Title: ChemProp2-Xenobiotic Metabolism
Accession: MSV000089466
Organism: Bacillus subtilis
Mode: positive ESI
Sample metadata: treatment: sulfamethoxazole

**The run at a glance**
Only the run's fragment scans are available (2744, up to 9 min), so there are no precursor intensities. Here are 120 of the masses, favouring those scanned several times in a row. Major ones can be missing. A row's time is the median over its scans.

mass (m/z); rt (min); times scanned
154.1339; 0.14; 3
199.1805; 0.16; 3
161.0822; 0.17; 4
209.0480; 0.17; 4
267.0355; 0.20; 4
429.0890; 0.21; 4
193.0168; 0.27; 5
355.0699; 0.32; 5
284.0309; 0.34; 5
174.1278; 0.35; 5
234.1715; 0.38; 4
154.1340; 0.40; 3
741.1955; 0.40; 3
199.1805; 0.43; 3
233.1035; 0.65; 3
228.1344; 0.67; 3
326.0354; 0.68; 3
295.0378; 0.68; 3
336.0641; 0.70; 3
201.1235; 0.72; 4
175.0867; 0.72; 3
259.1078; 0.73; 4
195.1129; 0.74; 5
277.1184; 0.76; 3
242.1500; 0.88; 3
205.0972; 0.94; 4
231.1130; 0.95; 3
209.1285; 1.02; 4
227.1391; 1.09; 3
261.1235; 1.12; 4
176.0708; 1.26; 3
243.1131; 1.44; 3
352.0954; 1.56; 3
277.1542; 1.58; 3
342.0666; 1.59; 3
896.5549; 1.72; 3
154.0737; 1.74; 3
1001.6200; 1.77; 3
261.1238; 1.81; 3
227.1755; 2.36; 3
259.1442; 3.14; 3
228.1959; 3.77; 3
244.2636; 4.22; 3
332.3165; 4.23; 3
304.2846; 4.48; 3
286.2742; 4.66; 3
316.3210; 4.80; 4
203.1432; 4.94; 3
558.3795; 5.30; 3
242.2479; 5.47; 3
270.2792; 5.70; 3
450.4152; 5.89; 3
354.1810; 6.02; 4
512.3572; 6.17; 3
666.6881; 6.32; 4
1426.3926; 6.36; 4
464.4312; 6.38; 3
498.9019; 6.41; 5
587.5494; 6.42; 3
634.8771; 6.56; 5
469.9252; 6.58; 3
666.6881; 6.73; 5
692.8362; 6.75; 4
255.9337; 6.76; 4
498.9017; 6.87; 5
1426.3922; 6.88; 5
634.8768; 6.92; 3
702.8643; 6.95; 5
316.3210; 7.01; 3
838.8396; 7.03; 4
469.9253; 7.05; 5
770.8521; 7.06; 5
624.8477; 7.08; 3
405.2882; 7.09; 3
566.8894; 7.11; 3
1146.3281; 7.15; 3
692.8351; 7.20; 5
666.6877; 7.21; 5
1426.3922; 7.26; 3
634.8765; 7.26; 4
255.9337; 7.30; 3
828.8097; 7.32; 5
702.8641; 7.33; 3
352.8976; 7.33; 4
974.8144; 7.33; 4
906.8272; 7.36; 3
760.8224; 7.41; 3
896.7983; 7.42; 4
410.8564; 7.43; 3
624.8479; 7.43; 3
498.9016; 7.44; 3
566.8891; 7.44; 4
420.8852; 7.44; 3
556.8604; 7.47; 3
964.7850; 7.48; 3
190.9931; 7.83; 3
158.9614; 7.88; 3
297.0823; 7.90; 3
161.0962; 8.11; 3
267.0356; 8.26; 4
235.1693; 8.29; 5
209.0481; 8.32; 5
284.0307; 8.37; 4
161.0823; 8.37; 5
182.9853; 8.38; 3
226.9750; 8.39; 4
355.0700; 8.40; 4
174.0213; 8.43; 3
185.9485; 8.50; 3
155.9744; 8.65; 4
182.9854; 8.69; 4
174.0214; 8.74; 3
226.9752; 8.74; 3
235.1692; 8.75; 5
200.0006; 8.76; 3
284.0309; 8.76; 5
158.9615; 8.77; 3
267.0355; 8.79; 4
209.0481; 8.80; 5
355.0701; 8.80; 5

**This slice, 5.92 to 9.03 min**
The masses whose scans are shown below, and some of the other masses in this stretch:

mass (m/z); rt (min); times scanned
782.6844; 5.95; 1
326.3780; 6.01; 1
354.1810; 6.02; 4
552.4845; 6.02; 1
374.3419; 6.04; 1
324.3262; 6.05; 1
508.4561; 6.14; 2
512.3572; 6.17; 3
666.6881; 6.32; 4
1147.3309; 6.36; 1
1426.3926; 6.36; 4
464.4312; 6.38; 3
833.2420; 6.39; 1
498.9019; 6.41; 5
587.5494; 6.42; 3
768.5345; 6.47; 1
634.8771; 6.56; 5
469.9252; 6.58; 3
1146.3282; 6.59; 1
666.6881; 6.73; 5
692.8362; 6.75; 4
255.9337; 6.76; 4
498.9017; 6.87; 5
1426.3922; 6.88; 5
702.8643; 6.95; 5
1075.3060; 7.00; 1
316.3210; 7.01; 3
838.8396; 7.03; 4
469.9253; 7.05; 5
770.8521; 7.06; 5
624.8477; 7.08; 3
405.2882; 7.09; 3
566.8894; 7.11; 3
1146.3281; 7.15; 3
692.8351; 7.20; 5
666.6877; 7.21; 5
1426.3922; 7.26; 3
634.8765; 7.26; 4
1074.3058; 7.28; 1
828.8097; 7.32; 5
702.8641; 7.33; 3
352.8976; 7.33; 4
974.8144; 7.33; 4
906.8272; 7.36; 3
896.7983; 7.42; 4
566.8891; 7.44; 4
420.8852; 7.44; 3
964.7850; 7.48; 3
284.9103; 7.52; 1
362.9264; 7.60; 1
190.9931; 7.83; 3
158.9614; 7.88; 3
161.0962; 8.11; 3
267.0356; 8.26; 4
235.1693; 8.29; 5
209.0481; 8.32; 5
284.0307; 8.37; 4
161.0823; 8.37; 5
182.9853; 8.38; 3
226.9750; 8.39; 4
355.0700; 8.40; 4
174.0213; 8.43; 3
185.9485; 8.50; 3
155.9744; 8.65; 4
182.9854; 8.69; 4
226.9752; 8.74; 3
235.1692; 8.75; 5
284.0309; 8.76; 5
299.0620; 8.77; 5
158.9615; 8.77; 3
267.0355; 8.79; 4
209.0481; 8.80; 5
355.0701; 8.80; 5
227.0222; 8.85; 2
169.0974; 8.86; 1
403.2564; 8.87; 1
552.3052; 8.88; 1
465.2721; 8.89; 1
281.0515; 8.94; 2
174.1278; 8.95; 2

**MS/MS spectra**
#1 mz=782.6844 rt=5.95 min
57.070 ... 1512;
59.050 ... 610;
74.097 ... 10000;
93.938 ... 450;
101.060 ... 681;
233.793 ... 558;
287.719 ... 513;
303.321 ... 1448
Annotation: Small ions: 101.060 C5H9O2+, 59.050 C3H7O+, 57.070 C4H9+. No confident formula. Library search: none.

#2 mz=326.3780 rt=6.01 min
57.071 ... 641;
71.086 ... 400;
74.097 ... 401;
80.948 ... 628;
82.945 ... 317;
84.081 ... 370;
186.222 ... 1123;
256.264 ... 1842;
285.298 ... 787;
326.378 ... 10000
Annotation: Ion formula C22H48N+; adduct and structure open. This scan alone may not settle the call.

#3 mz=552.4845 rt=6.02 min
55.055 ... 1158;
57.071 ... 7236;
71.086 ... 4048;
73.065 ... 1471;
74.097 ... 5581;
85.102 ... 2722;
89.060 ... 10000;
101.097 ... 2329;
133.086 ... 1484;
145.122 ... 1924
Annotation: Ion formula C30H66NO7+; adduct and structure open.
Peak formulas, by exact mass: 55.055 C4H7+; 57.071 C4H9+; 71.086 C5H11+; 73.065 C4H9O+; 85.102 C6H13+; 101.097 C6H13O+; 145.122 C8H17O2+

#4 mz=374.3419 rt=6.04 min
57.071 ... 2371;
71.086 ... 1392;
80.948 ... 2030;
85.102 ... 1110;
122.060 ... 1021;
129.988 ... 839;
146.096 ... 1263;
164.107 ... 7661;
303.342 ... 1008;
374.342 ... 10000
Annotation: Likely formula C25H43NO ([M+H]+, ion C25H44NO+).
Peak formulas, by exact mass: 57.071 C4H9+; 71.086 C5H11+; 85.102 C6H13+; 122.060 C7H8NO+; 146.096 C10H12N+; 164.107 C10H14NO+; 374.342 precursor

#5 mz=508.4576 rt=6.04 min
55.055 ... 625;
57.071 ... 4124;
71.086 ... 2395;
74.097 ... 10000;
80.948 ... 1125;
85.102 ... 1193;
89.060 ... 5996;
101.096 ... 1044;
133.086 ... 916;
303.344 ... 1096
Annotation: Ion formula C28H62NO6+; adduct and structure open.
Peak formulas, by exact mass: 55.055 C4H7+; 57.071 C4H9+; 71.086 C5H11+; 85.102 C6H13+; 101.096 C6H13O+

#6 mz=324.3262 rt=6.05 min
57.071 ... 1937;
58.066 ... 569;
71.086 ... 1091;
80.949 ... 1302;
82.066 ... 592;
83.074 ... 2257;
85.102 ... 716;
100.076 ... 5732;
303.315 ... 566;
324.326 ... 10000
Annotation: Ion formula C21H42NO+; adduct and structure open.
Peak formulas, by exact mass: 57.071 C4H9+; 58.066 C3H8N+; 71.086 C5H11+; 82.066 C5H8N+; 85.102 C6H13+; 100.076 C5H10NO+; 324.326 precursor

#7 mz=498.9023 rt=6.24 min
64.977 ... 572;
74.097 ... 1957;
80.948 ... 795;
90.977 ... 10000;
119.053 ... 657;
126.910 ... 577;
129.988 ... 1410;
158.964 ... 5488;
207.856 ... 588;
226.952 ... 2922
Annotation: Reads as salt cluster ion.

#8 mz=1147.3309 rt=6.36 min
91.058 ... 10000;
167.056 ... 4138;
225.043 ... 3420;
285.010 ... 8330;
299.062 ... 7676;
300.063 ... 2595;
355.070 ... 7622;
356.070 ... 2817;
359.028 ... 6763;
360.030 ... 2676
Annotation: Reads as siloxane background ion.

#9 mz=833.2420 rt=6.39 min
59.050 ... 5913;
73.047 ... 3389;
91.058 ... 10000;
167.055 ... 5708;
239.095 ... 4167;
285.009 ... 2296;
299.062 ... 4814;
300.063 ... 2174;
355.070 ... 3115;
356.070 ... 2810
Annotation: Reads as siloxane background ion.

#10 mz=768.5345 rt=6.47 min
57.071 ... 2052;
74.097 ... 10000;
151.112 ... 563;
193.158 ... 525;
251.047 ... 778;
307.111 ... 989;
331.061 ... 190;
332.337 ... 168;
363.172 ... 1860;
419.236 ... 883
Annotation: Small ions: 151.112 C10H15O+, 74.097 C4H12N+. No confident formula. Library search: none.

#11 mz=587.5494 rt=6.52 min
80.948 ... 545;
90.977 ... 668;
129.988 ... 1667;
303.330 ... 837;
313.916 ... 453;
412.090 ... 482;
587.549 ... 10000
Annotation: Reads as inorganic or metal-containing ion.

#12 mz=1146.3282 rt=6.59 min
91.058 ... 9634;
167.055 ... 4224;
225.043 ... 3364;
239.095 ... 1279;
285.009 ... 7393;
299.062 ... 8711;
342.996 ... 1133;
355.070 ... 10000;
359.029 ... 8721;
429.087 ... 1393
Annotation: Reads as siloxane background ion.

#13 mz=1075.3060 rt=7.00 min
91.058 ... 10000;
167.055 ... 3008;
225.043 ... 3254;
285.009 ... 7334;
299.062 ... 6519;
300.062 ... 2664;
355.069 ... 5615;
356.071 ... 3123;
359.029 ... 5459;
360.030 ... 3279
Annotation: Reads as siloxane background ion.

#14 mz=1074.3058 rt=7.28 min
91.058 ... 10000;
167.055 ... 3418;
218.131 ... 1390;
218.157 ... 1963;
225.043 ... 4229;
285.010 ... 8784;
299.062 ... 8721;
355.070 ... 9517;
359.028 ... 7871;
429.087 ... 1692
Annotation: Reads as siloxane background ion.

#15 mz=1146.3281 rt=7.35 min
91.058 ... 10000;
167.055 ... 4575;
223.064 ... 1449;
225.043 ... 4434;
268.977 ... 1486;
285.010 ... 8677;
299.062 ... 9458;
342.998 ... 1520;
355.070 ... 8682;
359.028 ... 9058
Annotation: Reads as siloxane background ion.

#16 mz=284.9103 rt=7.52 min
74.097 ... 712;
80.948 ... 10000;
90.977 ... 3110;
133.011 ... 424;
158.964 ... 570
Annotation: Reads as inorganic or metal-containing ion.

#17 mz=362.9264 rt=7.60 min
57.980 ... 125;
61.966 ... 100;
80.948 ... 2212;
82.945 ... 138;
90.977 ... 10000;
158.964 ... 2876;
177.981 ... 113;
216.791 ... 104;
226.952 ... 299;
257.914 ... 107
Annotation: Reads as salt cluster ion.

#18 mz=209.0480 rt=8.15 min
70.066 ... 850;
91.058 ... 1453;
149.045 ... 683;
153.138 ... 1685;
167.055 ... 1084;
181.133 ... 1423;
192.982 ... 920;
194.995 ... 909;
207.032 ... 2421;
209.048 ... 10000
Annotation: Reads as siloxane background ion. This scan alone may not settle the call.

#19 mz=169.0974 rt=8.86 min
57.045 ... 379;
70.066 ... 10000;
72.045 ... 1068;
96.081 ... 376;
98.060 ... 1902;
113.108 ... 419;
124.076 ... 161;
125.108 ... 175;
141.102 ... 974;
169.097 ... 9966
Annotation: Likely formula C8H12N2O2 ([M+H]+, ion C8H13N2O2+).
Chance of each structure for C8H12N2O2 [M+H]+: 0.56 Cyclo(-Ala-Pro), CC1N=C(O)C2CCCN2C1=O; 0.44 other
Peak formulas, by exact mass: 70.066 C4H8N+ loss of C4H5NO2; 72.045 C3H6NO+ loss of C5H7NO; 98.060 C5H8NO+ loss of C3H5NO; 113.108 C6H13N2+ loss of C2O2; 141.102 C7H13N2O+ loss of CO; 169.097 precursor

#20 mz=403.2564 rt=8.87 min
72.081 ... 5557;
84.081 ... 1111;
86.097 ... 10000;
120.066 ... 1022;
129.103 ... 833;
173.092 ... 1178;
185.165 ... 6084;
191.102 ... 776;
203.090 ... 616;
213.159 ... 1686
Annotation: Likely formula C18H34N4O6 ([M+H]+, ion C18H35N4O6+).
Peak formulas, by exact mass: 72.081 C4H10N+; 84.081 C5H10N+; 86.097 C5H12N+; 120.066 C4H10NO3+; 129.103 C6H13N2O+; 173.092 C7H13N2O3+; 185.165 C10H21N2O+; 191.102 C7H15N2O4+

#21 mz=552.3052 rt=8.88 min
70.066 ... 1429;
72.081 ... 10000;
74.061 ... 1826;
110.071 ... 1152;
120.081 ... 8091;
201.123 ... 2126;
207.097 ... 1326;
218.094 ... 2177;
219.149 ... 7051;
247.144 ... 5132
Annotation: Small ions: 120.081 C8H10N+, 110.071 C5H8N3+, 74.061 C3H8NO+, 70.066 C4H8N+. Commonly read as 120.081 (phenylalanine immonium), though other structures fit. No confident formula. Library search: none.

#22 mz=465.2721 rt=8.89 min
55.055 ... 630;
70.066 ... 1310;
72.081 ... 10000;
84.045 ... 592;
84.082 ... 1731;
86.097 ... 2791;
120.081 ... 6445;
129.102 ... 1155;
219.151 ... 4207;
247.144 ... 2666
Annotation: Small ions: 129.102 C6H13N2O+, 120.081 C8H10N+, 86.097 C5H12N+, 84.045 C4H6NO+, 70.066 C4H8N+. Commonly read as 120.081 (phenylalanine immonium), 86.097 (leucine or isoleucine immonium), though other structures fit. No confident formula. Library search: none.

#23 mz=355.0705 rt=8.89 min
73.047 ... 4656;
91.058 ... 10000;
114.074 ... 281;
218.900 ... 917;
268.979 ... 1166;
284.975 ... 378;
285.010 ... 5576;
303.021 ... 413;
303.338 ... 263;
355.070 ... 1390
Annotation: Reads as siloxane background ion.

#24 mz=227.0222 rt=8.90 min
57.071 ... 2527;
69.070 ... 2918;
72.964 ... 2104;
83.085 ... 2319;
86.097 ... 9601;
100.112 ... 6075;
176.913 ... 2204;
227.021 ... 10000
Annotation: Reads as inorganic or metal-containing ion. This scan alone may not settle the call.

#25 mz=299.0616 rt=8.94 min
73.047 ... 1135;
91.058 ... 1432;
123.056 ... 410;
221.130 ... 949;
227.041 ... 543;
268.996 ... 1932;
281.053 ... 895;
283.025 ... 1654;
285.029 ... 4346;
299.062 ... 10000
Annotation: Reads as metal adduct ion.

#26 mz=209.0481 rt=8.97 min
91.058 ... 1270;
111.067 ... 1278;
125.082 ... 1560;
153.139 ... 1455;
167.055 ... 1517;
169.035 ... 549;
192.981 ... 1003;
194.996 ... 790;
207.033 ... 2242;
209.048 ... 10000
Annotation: Reads as siloxane background ion. This scan alone may not settle the call.

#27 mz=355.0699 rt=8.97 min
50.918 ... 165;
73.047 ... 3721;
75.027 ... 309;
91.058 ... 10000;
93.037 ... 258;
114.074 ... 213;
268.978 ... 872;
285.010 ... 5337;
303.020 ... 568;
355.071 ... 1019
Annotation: Reads as siloxane background ion.

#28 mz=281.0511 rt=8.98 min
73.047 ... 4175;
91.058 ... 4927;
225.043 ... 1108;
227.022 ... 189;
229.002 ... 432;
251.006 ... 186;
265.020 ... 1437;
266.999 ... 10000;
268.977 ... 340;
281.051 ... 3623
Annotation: Reads as siloxane background ion.

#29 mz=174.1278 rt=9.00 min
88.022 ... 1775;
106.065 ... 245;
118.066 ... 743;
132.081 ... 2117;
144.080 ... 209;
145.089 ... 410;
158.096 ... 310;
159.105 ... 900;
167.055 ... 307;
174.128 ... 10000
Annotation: Likely 2,2,4-Trimethyl-1,2-dihydroquinoline, CC1=CC(C)(C)Nc2ccccc21 or a close isomer (C12H15N, [M+H]+).
Chance of each structure for C12H15N [M+H]+: 0.41 2,2,4-Trimethyl-1,2-dihydroquinoline, CC1=CC(C)(C)Nc2ccccc21; 0.59 other
Peak formulas, by exact mass: 106.065 C7H8N+ loss of C5H8; 118.066 C8H8N+ loss of C4H8; 132.081 C9H10N+ loss of C3H6; 145.089 C10H11N+•; 158.096 C11H12N+ loss of CH4; 159.105 C11H13N+•; 174.128 precursor

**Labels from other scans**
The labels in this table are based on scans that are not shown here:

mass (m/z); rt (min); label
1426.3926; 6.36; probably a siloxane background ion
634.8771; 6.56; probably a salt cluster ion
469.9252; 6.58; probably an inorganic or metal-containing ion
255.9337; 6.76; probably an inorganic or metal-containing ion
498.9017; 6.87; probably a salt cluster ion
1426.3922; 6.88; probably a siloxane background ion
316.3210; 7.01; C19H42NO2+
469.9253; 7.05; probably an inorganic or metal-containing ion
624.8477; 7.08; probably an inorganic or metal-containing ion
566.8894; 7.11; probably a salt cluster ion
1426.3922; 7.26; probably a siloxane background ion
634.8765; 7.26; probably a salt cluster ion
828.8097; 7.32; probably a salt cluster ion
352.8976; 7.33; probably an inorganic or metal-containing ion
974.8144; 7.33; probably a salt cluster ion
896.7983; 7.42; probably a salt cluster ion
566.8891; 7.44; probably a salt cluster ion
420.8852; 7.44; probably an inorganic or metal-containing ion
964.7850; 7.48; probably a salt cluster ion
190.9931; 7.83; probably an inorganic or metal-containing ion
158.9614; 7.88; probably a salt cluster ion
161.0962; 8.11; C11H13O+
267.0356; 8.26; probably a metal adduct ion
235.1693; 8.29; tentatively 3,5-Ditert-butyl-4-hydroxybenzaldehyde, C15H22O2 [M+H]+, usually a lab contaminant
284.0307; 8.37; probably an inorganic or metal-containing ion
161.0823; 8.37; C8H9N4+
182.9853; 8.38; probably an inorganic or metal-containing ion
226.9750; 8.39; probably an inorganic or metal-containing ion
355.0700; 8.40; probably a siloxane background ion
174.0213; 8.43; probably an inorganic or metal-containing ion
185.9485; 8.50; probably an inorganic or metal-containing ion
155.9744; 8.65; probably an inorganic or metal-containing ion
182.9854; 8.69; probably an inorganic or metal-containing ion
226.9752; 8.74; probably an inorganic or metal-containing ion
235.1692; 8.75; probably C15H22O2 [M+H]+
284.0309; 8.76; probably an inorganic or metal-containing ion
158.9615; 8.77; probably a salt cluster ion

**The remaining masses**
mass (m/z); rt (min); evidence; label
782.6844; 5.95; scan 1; unassigned
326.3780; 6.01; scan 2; probably C22H48N+
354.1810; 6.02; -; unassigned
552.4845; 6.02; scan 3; C30H66NO7+
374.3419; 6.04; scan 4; probably C25H43NO [M+H]+
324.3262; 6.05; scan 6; C21H42NO+
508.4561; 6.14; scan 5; C28H62NO6+
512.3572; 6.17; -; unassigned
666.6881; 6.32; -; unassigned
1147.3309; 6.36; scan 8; probably a siloxane background ion
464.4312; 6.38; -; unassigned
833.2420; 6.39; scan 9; probably a siloxane background ion
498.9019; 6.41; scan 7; probably a salt cluster ion
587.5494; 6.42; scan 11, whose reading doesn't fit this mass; unassigned
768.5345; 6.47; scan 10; unassigned
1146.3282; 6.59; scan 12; probably a siloxane background ion
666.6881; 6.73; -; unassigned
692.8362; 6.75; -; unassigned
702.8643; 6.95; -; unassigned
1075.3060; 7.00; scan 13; probably a siloxane background ion
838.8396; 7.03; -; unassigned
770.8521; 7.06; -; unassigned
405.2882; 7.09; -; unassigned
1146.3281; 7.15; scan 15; probably a siloxane background ion
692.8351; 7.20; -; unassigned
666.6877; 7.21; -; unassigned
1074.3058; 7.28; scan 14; probably a siloxane background ion
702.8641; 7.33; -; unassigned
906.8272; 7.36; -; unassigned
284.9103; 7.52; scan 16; probably an inorganic or metal-containing ion
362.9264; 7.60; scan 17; probably a salt cluster ion
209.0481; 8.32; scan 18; probably a siloxane background ion
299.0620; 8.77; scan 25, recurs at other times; probably a metal adduct ion (perhaps background, or a peak's tail)
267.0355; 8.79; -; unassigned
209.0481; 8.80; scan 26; probably a siloxane background ion
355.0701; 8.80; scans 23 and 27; probably a siloxane background ion
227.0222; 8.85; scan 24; probably an inorganic or metal-containing ion
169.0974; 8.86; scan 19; probably C8H12N2O2 [M+H]+
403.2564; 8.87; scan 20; probably C18H34N4O6 [M+H]+
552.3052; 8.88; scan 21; unassigned
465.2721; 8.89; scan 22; unassigned
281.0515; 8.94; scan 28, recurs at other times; probably a siloxane background ion (perhaps background, or a peak's tail)
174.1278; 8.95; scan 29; likely 2,2,4-Trimethyl-1,2-dihydroquinoline or an isomer, C12H15N [M+H]+, usually a lab contaminant